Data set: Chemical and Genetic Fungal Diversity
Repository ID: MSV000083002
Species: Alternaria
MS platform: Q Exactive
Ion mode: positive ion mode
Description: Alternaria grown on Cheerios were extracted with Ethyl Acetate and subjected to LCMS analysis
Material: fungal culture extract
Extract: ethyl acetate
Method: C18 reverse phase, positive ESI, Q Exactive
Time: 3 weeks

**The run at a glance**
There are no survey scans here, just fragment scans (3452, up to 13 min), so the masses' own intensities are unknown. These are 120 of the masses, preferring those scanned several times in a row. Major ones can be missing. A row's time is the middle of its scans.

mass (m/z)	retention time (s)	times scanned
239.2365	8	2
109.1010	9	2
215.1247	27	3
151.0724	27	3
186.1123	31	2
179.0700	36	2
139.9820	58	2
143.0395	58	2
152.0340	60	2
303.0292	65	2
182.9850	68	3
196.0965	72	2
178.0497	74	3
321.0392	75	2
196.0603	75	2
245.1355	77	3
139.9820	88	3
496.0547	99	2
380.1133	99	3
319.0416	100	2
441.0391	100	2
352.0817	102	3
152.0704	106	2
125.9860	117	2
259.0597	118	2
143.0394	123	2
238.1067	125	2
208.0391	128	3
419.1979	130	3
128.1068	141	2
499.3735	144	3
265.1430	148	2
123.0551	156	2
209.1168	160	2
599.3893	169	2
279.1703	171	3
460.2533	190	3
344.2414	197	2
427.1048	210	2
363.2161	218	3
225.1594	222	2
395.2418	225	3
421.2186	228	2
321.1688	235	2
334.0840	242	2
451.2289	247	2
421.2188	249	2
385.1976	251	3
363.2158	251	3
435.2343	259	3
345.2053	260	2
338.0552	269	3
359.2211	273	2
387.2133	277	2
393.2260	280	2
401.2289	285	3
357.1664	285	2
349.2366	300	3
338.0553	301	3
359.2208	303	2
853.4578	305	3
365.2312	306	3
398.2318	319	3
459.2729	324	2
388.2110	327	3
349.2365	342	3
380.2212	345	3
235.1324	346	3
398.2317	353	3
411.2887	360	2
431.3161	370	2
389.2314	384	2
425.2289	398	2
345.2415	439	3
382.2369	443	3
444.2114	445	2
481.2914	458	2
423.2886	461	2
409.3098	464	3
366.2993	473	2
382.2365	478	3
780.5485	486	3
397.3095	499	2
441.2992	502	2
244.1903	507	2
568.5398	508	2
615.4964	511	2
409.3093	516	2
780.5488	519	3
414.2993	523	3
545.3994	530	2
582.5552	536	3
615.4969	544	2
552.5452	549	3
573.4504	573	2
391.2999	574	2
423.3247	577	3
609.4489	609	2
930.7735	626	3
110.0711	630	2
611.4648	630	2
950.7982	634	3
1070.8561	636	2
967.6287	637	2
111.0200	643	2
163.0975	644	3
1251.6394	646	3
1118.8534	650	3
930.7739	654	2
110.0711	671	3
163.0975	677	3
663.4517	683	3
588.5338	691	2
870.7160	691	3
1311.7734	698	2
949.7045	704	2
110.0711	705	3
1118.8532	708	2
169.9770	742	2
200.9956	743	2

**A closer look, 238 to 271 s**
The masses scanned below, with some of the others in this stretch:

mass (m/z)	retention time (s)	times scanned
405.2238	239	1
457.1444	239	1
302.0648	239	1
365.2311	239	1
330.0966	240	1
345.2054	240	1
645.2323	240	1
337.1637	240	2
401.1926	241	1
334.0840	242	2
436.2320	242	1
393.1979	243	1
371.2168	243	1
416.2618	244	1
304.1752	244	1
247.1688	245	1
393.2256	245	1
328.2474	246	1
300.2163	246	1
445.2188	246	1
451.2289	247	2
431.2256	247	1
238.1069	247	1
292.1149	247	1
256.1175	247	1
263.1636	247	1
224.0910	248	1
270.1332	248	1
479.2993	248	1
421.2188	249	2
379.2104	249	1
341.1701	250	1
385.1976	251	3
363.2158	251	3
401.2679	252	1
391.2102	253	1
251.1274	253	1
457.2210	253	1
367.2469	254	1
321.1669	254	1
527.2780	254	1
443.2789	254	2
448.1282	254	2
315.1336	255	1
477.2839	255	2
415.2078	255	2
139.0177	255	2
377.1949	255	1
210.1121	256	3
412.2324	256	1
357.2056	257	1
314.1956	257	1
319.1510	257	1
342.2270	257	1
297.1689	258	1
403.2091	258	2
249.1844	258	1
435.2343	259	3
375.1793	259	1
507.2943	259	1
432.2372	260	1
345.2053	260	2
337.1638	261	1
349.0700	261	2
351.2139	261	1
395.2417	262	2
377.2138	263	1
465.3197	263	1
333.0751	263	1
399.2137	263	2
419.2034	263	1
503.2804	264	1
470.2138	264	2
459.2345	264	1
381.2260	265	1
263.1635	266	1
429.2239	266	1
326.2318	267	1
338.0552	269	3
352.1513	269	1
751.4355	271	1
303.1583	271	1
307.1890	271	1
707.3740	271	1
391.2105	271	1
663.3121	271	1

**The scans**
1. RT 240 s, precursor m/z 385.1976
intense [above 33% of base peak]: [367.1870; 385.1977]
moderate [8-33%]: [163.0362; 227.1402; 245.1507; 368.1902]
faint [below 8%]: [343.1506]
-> Ion C21H30NaO5+, likely [M+Na]+ of C21H30O5; structure open.
Ranked candidates for C21H30O5 [M+Na]+:
  CC1CC(=O)C2=C(O1)OC1(C)CCC3(O)C(C)(C)CCC(=O)C3(C)C1C2 (0.05)
  CC(C=O)=CCCC(C)C1=CCC(C)(O)C1CC1=C(O)CCC(O)C1=O (0.04)
  Talarolutin A, CC1CC(=O)C2=C(O1)OC1(C)CCC3C(C)(C)C(O)CC(=O)C3(C)C1C2 (0.04)
  not listed (0.87)
Peaks:
  163.0362 C7H8NaO3+
  227.1402 C14H20NaO+
  245.1507 C14H22NaO2+
  343.1506 C18H24NaO5+ loss of C3H6
  367.1870 C21H28NaO4+ loss of H2O
  385.1977 C21H30NaO5+ precursor

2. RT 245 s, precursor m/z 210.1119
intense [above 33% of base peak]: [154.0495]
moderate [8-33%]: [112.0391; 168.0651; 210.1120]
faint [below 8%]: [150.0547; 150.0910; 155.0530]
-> Ion formula C11H16NO3+; adduct and structure open.
Peaks:
  112.0391 C5H6NO2+ loss of C6H10O
  150.0547 C8H8NO2+ loss of C3H8O
  150.0910 C9H12NO+ loss of C2H4O2
  154.0495 C7H8NO3+ loss of C4H8
  168.0651 C8H10NO3+ loss of C3H6
  210.1120 C11H16NO3+ precursor

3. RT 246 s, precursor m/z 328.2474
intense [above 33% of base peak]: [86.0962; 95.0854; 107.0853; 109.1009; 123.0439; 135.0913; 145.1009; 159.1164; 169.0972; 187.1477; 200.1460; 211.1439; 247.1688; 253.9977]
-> Ion formula probably C18H34NO4+.
Peaks:
  95.0854 C7H11+
  107.0853 C8H11+
  109.1009 C8H13+
  123.0439 C7H7O2+
  145.1009 C11H13+
  159.1164 C12H15+
  247.1688 C16H23O2+

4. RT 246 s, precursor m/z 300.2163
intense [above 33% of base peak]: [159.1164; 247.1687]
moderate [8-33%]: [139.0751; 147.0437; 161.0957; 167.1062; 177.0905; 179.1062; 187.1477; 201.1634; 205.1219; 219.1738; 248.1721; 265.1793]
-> Ion C16H30NO4+, likely [M+NH4]+ of C16H26O4; structure open.
Ranked candidates for C16H26O4 [M+NH4]+:
  CC12CCC3C(C)(C)C(O)CC(O)C3(C)C1CC(=O)O2 (0.11)
  CC12CC(O)C3C(C)(C)C(O)CCC3(C)C1CC(=O)O2 (0.06)
  not listed (0.83)
Peaks:
  139.0751 C8H11O2+
  147.0437 C9H7O2+
  159.1164 C12H15+
  161.0957 C11H13O+
  167.1062 C10H15O2+
  187.1477 C14H19+
  201.1634 C15H21+
  205.1219 C13H17O2+
  219.1738 C15H23O+
  247.1687 C16H23O2+ loss of 2 H2O + NH3
  265.1793 C16H25O3+ loss of H2O + NH3

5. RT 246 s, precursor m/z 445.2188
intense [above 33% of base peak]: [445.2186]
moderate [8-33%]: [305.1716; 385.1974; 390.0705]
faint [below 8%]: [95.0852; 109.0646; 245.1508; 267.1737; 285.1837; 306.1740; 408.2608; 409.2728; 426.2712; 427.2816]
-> Ion formula probably C23H34NaO7+.
Peaks:
  95.0852 C7H11+
  109.0646 C7H9O+
  245.1508 C14H22NaO2+
  267.1737 C19H23O+
  285.1837 C19H25O2+
  305.1716 C16H26NaO4+
  385.1974 C21H30NaO5+ loss of C2H4O2
  445.2186 C23H34NaO7+ precursor

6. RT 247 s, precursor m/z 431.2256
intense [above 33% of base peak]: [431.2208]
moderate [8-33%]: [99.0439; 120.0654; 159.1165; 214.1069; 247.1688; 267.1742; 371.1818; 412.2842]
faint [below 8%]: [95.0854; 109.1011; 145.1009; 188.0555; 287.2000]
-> By mass alone: 159.1165 C12H15+, 145.1009 C11H13+, 120.0654 C4H10NO3+, 109.1011 C8H13+, 99.0439 C5H7O2+, 95.0854 C7H11+.

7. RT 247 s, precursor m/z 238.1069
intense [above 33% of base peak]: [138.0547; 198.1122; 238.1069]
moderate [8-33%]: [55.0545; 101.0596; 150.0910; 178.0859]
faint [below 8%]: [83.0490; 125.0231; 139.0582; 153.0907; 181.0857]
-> Ion C12H16NO4+, likely [M]+ of C12H16NO4; structure open.
Ranked candidates for C12H16NO4 [M]+:
  COC(=O)c1ccc[n+](CCCCC(=O)O)c1 (in silico) (0.12)
  not listed (0.88)
Peaks:
  55.0545 C4H7+
  83.0490 C5H7O+
  101.0596 C5H9O2+
  138.0547 C7H8NO2+
  150.0910 C9H12NO+ loss of C3H4O3
  153.0907 C9H13O2+ loss of C3H3NO2
  178.0859 C10H12NO2+ loss of C2H4O2
  181.0857 C10H13O3+ loss of C2H3NO
  238.1069 C12H16NO4+ precursor

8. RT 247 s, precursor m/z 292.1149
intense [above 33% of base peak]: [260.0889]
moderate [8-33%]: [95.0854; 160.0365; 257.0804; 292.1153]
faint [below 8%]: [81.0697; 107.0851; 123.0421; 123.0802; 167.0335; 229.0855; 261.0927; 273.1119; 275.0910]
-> Ion C13H19NNaO5+, likely [M+Na]+ of C13H19NO5; structure open.
Peaks:
  81.0697 C6H9+
  95.0854 C7H11+
  123.0421 C5H8NaO2+
  123.0802 C8H11O+
  160.0365 C7H7NNaO2+
  260.0889 C12H15NNaO4+ loss of CH4O
  292.1153 C13H19NNaO5+ precursor

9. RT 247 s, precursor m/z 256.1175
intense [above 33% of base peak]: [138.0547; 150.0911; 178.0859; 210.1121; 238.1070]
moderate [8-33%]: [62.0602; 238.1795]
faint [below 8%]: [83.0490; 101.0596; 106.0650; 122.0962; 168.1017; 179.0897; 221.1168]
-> Ion C12H18NO5+, likely [M+H]+ of C12H17NO5; structure open.
Peaks:
  62.0602 C2H8NO+
  101.0596 C5H9O2+
  106.0650 C7H8N+
  138.0547 C7H8NO2+
  150.0911 C9H12NO+
  168.1017 C9H14NO2+ loss of C3H4O3
  178.0859 C10H12NO2+ loss of C2H6O3
  210.1121 C11H16NO3+ loss of CH2O2
  238.1070 C12H16NO4+ loss of H2O

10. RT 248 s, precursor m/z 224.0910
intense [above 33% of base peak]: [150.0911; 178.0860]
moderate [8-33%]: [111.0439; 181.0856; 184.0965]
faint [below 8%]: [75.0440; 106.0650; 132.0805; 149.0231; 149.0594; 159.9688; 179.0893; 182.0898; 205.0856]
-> Ion C11H14NO4+, likely [M+H]+ of C11H13NO4; structure open.
Peaks:
  75.0440 C3H7O2+
  106.0650 C7H8N+
  111.0439 C6H7O2+
  149.0231 C8H5O3+ loss of C3H9NO
  149.0594 C9H9O2+ loss of C2H5NO2
  150.0911 C9H12NO+ loss of C2H2O3
  178.0860 C10H12NO2+ loss of CH2O2
  181.0856 C10H13O3+ loss of HNCO

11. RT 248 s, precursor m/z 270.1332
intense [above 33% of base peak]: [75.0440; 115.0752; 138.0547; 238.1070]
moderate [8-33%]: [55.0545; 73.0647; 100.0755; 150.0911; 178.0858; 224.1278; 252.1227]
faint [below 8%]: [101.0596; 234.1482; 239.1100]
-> Appears at about the same time as scan 8, and together they fit one molecule, C13H19NO5, as [M+Na]+ there and [M+H]+ here. That would make the ion C13H20NO5+.
Peaks:
  55.0545 C4H7+
  73.0647 C4H9O+
  75.0440 C3H7O2+
  100.0755 C5H10NO+
  101.0596 C5H9O2+
  115.0752 C6H11O2+
  138.0547 C7H8NO2+
  150.0911 C9H12NO+
  178.0858 C10H12NO2+ loss of C3H8O3
  224.1278 C12H18NO3+ loss of CH2O2
  238.1070 C12H16NO4+ loss of CH4O
  252.1227 C13H18NO4+ loss of H2O

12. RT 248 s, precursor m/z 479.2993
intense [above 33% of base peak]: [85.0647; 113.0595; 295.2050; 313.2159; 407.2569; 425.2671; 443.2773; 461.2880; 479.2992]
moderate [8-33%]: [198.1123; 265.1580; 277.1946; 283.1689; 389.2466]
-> Ion C27H43O7+, likely [M+H]+ of C27H42O7; structure open.
Peaks:
  85.0647 C5H9O+
  113.0595 C6H9O2+
  313.2159 C21H29O2+
  389.2466 C27H33O2+
  407.2569 C27H35O3+
  425.2671 C27H37O4+ loss of 3 H2O
  443.2773 C27H39O5+ loss of 2 H2O
  461.2880 C27H41O6+ loss of H2O
  479.2992 C27H43O7+ precursor

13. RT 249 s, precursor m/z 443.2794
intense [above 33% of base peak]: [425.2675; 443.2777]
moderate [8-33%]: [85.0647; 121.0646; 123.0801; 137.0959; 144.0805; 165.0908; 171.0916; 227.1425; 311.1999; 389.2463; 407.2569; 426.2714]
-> Ion C27H39O5+, likely [M+H]+ of C27H38O5; structure open.
Ranked candidates for C27H38O5 [M+H]+:
  CC1CCC2(OC1)OC1CC3C4CC=C5CC(=O)CCC5(C)C4CC(=O)C3(C)C1(O)C2C (0.13)
  not listed (0.87)
Peaks:
  85.0647 C5H9O+
  121.0646 C8H9O+
  123.0801 C8H11O+
  137.0959 C9H13O+
  165.0908 C10H13O2+
  227.1425 C16H19O+
  311.1999 C21H27O2+
  389.2463 C27H33O2+ loss of 3 H2O
  407.2569 C27H35O3+ loss of 2 H2O
  425.2675 C27H37O4+ loss of H2O
  443.2777 C27H39O5+ precursor

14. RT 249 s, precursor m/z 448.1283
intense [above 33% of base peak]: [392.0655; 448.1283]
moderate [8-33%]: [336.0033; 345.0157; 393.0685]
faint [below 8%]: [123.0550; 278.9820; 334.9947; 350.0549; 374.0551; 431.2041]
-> Likely metal adduct ion.

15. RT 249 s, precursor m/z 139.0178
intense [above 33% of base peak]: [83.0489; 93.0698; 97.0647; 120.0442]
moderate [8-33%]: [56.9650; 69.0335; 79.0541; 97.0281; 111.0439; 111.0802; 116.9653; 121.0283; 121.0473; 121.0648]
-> Likely calcium adduct ion: CaC4H7N2O+. A better scan would help confirm this.

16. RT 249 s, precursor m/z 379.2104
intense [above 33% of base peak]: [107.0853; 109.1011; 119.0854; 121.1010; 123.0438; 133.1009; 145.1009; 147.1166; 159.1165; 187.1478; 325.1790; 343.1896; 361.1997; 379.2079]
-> Ion formula C21H31O6+; adduct and structure open.
Peaks:
  107.0853 C8H11+
  109.1011 C8H13+
  119.0854 C9H11+
  123.0438 C7H7O2+
  133.1009 C10H13+
  145.1009 C11H13+
  147.1166 C11H15+
  159.1165 C12H15+
  187.1478 C14H19+
  325.1790 C21H25O3+ loss of 3 H2O
  343.1896 C21H27O4+ loss of 2 H2O
  361.1997 C21H29O5+ loss of H2O
  379.2079 C21H31O6+ precursor

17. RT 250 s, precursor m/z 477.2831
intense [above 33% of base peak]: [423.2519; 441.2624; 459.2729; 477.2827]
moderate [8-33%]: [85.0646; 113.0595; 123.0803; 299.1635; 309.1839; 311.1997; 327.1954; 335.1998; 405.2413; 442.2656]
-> Ion formula C27H41O7+; adduct and structure open.
Peaks:
  85.0646 C5H9O+
  113.0595 C6H9O2+
  123.0803 C8H11O+
  299.1635 C19H23O3+
  311.1997 C21H27O2+
  327.1954 C21H27O3+
  405.2413 C27H33O3+
  423.2519 C27H35O4+ loss of 3 H2O
  441.2624 C27H37O5+ loss of 2 H2O
  459.2729 C27H39O6+ loss of H2O
  477.2827 C27H41O7+ precursor

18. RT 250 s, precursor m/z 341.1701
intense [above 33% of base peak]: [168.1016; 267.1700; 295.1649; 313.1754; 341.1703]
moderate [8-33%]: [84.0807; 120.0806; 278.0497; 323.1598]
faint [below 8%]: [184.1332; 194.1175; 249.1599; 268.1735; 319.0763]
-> Ion C16H25N2O6+, likely [M+H]+ of C16H24N2O6; structure open.
Peaks:
  84.0807 C5H10N+
  120.0806 C8H10N+
  168.1016 C9H14NO2+
  184.1332 C10H18NO2+
  194.1175 C11H16NO2+
  249.1599 C14H21N2O2+ loss of C2H4O4
  267.1700 C14H23N2O3+ loss of C2H2O3
  295.1649 C15H23N2O4+ loss of CH2O2
  313.1754 C15H25N2O5+ loss of CO
  323.1598 C16H23N2O5+ loss of H2O
  341.1703 C16H25N2O6+ precursor

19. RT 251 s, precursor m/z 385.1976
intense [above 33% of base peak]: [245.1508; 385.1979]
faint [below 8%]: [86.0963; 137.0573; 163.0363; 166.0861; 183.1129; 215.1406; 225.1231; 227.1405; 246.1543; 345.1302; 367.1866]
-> Ion C21H30NaO5+, likely [M+Na]+ of C21H30O5; structure open.
Ranked candidates for C21H30O5 [M+Na]+:
  Talarolutin A, CC1CC(=O)C2=C(O1)OC1(C)CCC3C(C)(C)C(O)CC(=O)C3(C)C1C2 (0.09)
  CC1CC(=O)C2=C(O1)OC1(C)CCC3(O)C(C)(C)CCC(=O)C3(C)C1C2 (0.06)
  not listed (0.85)
Peaks:
  163.0363 C7H8NaO3+
  215.1406 C13H20NaO+
  227.1405 C14H20NaO+
  245.1508 C14H22NaO2+
  385.1979 C21H30NaO5+ precursor

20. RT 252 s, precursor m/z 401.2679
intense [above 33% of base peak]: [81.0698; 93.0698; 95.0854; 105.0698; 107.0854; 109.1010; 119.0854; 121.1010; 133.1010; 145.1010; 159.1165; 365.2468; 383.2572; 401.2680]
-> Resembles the [M+H]+ spectrum of terpestacin (CC1=CCC2(C)C(=O)C(=O)C(=C(C)CO)C2CCC(C)C(O)CCC(C)=CCC1, m/z 403.2843); the precursor differs by -H2. Likely C25H36O4, observed as [M+H]+. Reads as two fewer hydrogens (one more ring or double bond). The scaffold is a hypothesis.
Peaks:
  81.0698 C6H9+
  93.0698 C7H9+
  95.0854 C7H11+
  105.0698 C8H9+
  107.0854 C8H11+
  109.1010 C8H13+
  119.0854 C9H11+
  133.1010 C10H13+
  145.1010 C11H13+
  159.1165 C12H15+
  365.2468 C25H33O2+ loss of 2 H2O
  383.2572 C25H35O3+ loss of H2O
  401.2680 C25H37O4+ precursor

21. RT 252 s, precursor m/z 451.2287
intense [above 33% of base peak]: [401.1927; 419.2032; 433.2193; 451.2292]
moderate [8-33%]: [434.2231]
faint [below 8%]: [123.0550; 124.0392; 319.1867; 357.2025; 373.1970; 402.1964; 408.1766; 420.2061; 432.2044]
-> Ion C22H36NaO8+, likely [M+Na]+ of C22H36O8; structure open.
Peaks:
  319.1867 C17H28NaO4+
  419.2032 C21H32NaO7+ loss of CH4O
  433.2193 C22H34NaO7+ loss of H2O
  451.2292 C22H36NaO8+ precursor

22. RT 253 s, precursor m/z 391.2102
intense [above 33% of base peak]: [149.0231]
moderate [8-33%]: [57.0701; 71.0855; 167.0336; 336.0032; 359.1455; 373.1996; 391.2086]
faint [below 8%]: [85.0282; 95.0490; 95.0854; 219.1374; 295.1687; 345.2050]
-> Ion formula C22H31O6+; adduct and structure open.
Peaks:
  57.0701 C4H9+
  71.0855 C5H11+
  85.0282 C4H5O2+
  95.0490 C6H7O+
  95.0854 C7H11+
  149.0231 C8H5O3+
  167.0336 C8H7O4+
  219.1374 C14H19O2+
  295.1687 C20H23O2+
  345.2050 C21H29O4+ loss of CH2O2
  373.1996 C22H29O5+ loss of H2O
  391.2086 C22H31O6+ precursor

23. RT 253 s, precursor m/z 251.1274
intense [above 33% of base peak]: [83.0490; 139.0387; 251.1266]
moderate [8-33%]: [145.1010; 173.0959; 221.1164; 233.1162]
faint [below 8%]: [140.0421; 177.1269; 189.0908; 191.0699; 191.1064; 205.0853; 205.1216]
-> Ion C14H19O4+, likely [M+H]+ of C14H18O4; structure open. Class: Pyrans.
Peaks:
  83.0490 C5H7O+
  139.0387 C7H7O3+
  145.1010 C11H13+
  173.0959 C12H13O+ loss of C2H6O3
  177.1269 C12H17O+ loss of C2H2O3
  189.0908 C12H13O2+ loss of C2H6O2
  191.0699 C11H11O3+ loss of C3H8O
  191.1064 C12H15O2+ loss of C2H4O2
  205.0853 C12H13O3+ loss of C2H6O
  205.1216 C13H17O2+ loss of CH2O2
  221.1164 C13H17O3+ loss of CH2O
  233.1162 C14H17O3+ loss of H2O
  251.1266 C14H19O4+ precursor

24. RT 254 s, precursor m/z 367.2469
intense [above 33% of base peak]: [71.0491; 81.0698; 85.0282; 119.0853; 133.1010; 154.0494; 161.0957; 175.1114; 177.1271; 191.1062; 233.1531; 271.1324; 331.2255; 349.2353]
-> Ion C21H35O5+, likely [M+H]+ of C21H34O5; structure open.
Peaks:
  71.0491 C4H7O+
  81.0698 C6H9+
  85.0282 C4H5O2+
  119.0853 C9H11+
  133.1010 C10H13+
  161.0957 C11H13O+
  175.1114 C12H15O+
  177.1271 C12H17O+
  191.1062 C12H15O2+
  233.1531 C15H21O2+
  331.2255 C21H31O3+ loss of 2 H2O

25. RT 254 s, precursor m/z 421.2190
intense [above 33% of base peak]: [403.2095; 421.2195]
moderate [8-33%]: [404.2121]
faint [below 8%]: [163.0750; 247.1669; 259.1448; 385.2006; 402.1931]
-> Ion C21H34NaO7+, likely [M+Na]+ of C21H34O7; structure open.
Peaks:
  247.1669 C14H24NaO2+
  403.2095 C21H32NaO6+ loss of H2O
  421.2195 C21H34NaO7+ precursor

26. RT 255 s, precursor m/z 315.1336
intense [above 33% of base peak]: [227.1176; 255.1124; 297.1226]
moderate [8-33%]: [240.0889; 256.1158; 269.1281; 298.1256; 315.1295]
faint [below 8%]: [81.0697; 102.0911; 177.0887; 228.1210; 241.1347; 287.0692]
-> Ion C17H19N2O4+, likely [M+H]+ of C17H18N2O4; structure open.
Peaks:
  227.1176 C14H15N2O+ loss of C3H4O3
  255.1124 C15H15N2O2+ loss of C2H4O2
  269.1281 C16H17N2O2+ loss of CH2O2
  297.1226 C17H17N2O3+ loss of H2O

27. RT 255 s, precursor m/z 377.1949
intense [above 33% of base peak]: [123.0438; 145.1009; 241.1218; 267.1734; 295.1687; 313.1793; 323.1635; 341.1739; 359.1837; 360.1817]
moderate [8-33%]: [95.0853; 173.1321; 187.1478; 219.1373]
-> Ion formula C21H29O6+; adduct and structure open. Class: Prenol lipids.
Peaks:
  95.0853 C7H11+
  123.0438 C7H7O2+
  145.1009 C11H13+
  173.1321 C13H17+
  187.1478 C14H19+
  219.1373 C14H19O2+
  241.1218 C16H17O2+
  267.1734 C19H23O+
  295.1687 C20H23O2+
  313.1793 C20H25O3+ loss of CH2O2 + H2O
  323.1635 C21H23O3+ loss of 3 H2O
  341.1739 C21H25O4+ loss of 2 H2O
  359.1837 C21H27O5+ loss of H2O

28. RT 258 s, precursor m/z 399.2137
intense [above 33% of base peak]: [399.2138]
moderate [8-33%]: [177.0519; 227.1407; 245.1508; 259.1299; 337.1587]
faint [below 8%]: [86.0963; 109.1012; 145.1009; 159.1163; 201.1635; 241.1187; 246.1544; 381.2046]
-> Ion C22H32NaO5+, likely [M+Na]+ of C22H32O5; structure open.
Peaks:
  109.1012 C8H13+
  145.1009 C11H13+
  159.1163 C12H15+
  177.0519 C8H10NaO3+
  201.1635 C15H21+
  227.1407 C14H20NaO+
  241.1187 C14H18NaO2+
  245.1508 C14H22NaO2+
  259.1299 C14H20NaO3+
  399.2138 C22H32NaO5+ precursor

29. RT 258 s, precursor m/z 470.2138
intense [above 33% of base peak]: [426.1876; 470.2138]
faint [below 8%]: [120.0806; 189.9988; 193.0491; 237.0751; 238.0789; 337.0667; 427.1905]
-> Ion C24H33NNaO7+, likely [M+Na]+ of C24H33NO7; structure open.
Peaks:
  120.0806 C8H10N+
  189.9988 C5H4NO7+
  426.1876 C22H29NNaO6+ loss of C2H4O
  470.2138 C24H33NNaO7+ precursor

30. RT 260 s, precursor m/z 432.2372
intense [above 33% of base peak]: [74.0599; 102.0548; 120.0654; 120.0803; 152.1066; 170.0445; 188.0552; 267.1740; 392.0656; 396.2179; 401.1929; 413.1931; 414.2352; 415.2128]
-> Ion C24H34NO6+, likely [M+H]+ of C24H33NO6; structure open.
Peaks:
  74.0599 C3H8NO+
  102.0548 C4H8NO2+
  120.0654 C4H10NO3+
  120.0803 C8H10N+
  152.1066 C9H14NO+
  170.0445 C7H8NO4+
  188.0552 C7H10NO5+
  267.1740 C19H23O+

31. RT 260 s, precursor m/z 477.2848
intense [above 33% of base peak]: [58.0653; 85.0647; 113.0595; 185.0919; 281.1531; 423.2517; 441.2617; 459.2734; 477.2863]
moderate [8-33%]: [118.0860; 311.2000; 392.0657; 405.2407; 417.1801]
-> Ion C27H41O7+, likely [M+H]+ of C27H40O7; structure open. A better scan would help confirm this.
Peaks:
  85.0647 C5H9O+
  113.0595 C6H9O2+
  311.2000 C21H27O2+
  405.2407 C27H33O3+
  423.2517 C27H35O4+ loss of 3 H2O
  441.2617 C27H37O5+ loss of 2 H2O
  459.2734 C27H39O6+ loss of H2O
  477.2863 C27H41O7+ precursor

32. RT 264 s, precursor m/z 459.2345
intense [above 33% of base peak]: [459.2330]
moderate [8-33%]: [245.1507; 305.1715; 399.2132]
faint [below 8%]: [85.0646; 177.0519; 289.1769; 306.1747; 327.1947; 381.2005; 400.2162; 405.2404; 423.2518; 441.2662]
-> Ion C24H36NaO7+, likely [M+Na]+ of C24H36O7; structure open.
Peaks:
  85.0646 C5H9O+
  177.0519 C8H10NaO3+
  245.1507 C14H22NaO2+
  289.1769 C16H26NaO3+
  305.1715 C16H26NaO4+
  327.1947 C21H27O3+
  399.2132 C22H32NaO5+ loss of C2H4O2
  459.2330 C24H36NaO7+ precursor

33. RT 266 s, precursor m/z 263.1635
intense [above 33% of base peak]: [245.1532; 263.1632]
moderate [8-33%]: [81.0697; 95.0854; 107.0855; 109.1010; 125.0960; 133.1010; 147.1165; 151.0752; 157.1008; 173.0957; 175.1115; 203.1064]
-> Level 3: related to the [M+H]+ ion of parthenolide, C=C1C(=O)OC2C1CCC(C)=CCCC1(C)OC21, with +CH2 (+14.0157 Da). That gives C16H22O3 ([M+H]+). Treat the relationship as a lead only.
Peaks:
  81.0697 C6H9+
  95.0854 C7H11+
  107.0855 C8H11+
  109.1010 C8H13+
  133.1010 C10H13+
  147.1165 C11H15+
  151.0752 C9H11O2+
  157.1008 C12H13+
  173.0957 C12H13O+ loss of C4H10O2
  175.1115 C12H15O+ loss of C4H8O2
  203.1064 C13H15O2+ loss of C3H8O
  245.1532 C16H21O2+ loss of H2O
  263.1632 C16H23O3+ precursor

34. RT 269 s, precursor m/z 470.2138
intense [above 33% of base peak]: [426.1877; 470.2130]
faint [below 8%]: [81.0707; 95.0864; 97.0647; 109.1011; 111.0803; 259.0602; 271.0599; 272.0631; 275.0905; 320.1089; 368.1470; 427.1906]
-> Ion formula probably C24H33NNaO7+. A better scan would help confirm this.
Peaks:
  81.0707 C6H9+
  97.0647 C6H9O+
  109.1011 C8H13+
  111.0803 C7H11O+
  259.0602 C14H11O5+
  271.0599 C15H11O5+
  275.0905 C15H15O5+
  320.1089 C14H19NNaO6+
  368.1470 C19H23NNaO5+
  426.1877 C22H29NNaO6+ loss of C2H4O
  470.2130 C24H33NNaO7+ precursor

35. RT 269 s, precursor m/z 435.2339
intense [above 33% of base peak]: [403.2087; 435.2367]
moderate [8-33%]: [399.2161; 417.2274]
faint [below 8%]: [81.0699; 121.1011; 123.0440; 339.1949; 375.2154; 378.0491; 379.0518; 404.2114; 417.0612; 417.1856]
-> Ion formula C22H36NaO7+; adduct and structure open. A better scan would help confirm this.

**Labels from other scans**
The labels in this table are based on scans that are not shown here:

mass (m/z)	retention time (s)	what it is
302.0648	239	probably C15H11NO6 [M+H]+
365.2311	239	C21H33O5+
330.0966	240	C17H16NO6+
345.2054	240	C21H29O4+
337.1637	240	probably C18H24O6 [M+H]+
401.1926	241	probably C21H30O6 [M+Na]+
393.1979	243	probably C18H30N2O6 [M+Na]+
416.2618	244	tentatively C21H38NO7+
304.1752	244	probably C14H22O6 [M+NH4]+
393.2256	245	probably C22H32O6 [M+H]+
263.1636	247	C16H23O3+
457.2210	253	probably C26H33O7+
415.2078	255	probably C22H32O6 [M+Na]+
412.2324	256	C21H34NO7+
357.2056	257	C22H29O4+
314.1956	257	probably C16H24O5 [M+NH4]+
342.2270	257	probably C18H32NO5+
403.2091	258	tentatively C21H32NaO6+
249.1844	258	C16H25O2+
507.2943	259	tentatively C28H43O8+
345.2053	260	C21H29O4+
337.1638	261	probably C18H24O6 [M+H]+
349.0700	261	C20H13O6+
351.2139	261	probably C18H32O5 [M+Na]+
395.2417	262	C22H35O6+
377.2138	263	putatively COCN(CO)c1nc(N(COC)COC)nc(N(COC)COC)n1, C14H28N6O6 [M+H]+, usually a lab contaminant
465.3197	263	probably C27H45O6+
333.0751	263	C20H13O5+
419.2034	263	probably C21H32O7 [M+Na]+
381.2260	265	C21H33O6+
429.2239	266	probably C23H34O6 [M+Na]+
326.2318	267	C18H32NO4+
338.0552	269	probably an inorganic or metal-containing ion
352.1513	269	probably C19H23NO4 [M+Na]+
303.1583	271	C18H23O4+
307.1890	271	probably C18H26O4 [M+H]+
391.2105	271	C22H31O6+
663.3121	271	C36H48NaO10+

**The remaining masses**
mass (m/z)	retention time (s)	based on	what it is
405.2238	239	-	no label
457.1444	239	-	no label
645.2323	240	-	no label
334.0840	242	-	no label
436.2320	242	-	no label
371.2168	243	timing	probably [M+H]+ of the molecule that gives 393.1979 (C18H30N2O6)
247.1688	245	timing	probably [M+H-2H2O]+ of the molecule that gives 300.2163 (C16H26O4)
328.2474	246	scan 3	tentatively C18H34NO4+
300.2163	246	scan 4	probably C16H26O4 [M+NH4]+
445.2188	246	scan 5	tentatively C23H34NaO7+
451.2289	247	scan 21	probably C22H36O8 [M+Na]+
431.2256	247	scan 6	no label
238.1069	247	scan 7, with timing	probably [M+H-H2O]+ of the molecule that gives 256.1175 (C12H17NO5)
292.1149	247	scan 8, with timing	probably [M+Na]+ of the molecule that gives 270.1332 (C13H19NO5)
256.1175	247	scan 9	probably C12H17NO5 [M+H]+
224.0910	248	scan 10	probably C11H13NO4 [M+H]+
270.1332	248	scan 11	probably C13H19NO5 [M+H]+
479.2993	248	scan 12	probably C27H42O7 [M+H]+
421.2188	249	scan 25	probably C21H34O7 [M+Na]+
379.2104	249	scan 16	C21H31O6+
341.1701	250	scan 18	probably C16H24N2O6 [M+H]+
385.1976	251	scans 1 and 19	probably C21H30O5 [M+Na]+
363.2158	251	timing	probably [M+H]+ of the molecule that gives 385.1976 (C21H30O5)
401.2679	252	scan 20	probably C25H36O4 [M+H]+
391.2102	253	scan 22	C22H31O6+
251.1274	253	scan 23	probably C14H18O4 [M+H]+
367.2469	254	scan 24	probably C21H34O5 [M+H]+
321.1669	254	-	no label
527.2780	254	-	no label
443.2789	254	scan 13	probably C27H38O5 [M+H]+
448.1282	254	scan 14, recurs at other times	probably a metal adduct ion (perhaps background, or a peak's tail)
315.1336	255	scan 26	probably C17H18N2O4 [M+H]+
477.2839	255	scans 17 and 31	probably C27H40O7 [M+H]+
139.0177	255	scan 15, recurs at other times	probably a calcium adduct ion (perhaps background, or a peak's tail)
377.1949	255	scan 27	C21H29O6+
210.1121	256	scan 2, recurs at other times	C11H16NO3+ (perhaps background, or a peak's tail)
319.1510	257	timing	probably [M+Na]+ of the molecule that gives 314.1956 (C16H24O5)
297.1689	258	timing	probably [M+H]+ of the molecule that gives 314.1956 (C16H24O5)
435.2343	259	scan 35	probably C22H36NaO7+
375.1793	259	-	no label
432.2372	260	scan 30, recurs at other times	probably C24H33NO6 [M+H]+ (perhaps background, or a peak's tail)
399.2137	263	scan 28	probably C22H32O5 [M+Na]+
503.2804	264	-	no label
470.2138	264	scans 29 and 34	probably C24H33NO7 [M+Na]+
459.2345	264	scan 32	probably C24H36O7 [M+Na]+
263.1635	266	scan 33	probably C16H22O3 [M+H]+
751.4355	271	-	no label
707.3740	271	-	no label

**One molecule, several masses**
- At 243 s, 2 masses probably come from one molecule, C18H30N2O6: 393.1979 [M+Na]+ and 371.2168 [M+H]+.
- At 246 s, 2 masses probably come from one molecule, C16H26O4: 300.2163 [M+NH4]+ and 247.1688 [M+H-2H2O]+.
- At 247 s, 2 masses probably come from one molecule, C12H17NO5: 256.1175 [M+H]+ and 238.1069 [M+H-H2O]+.
- At 248 s, 2 masses probably come from one molecule, C13H19NO5: 270.1332 [M+H]+ and 292.1149 [M+Na]+.
- At 251 s, 2 masses probably come from one molecule, C21H30O5: 385.1976 [M+Na]+ and 363.2158 [M+H]+.
- At 257 s, 3 masses probably come from one molecule, C16H24O5: 314.1956 [M+NH4]+, 297.1689 [M+H]+ and 319.1510 [M+Na]+.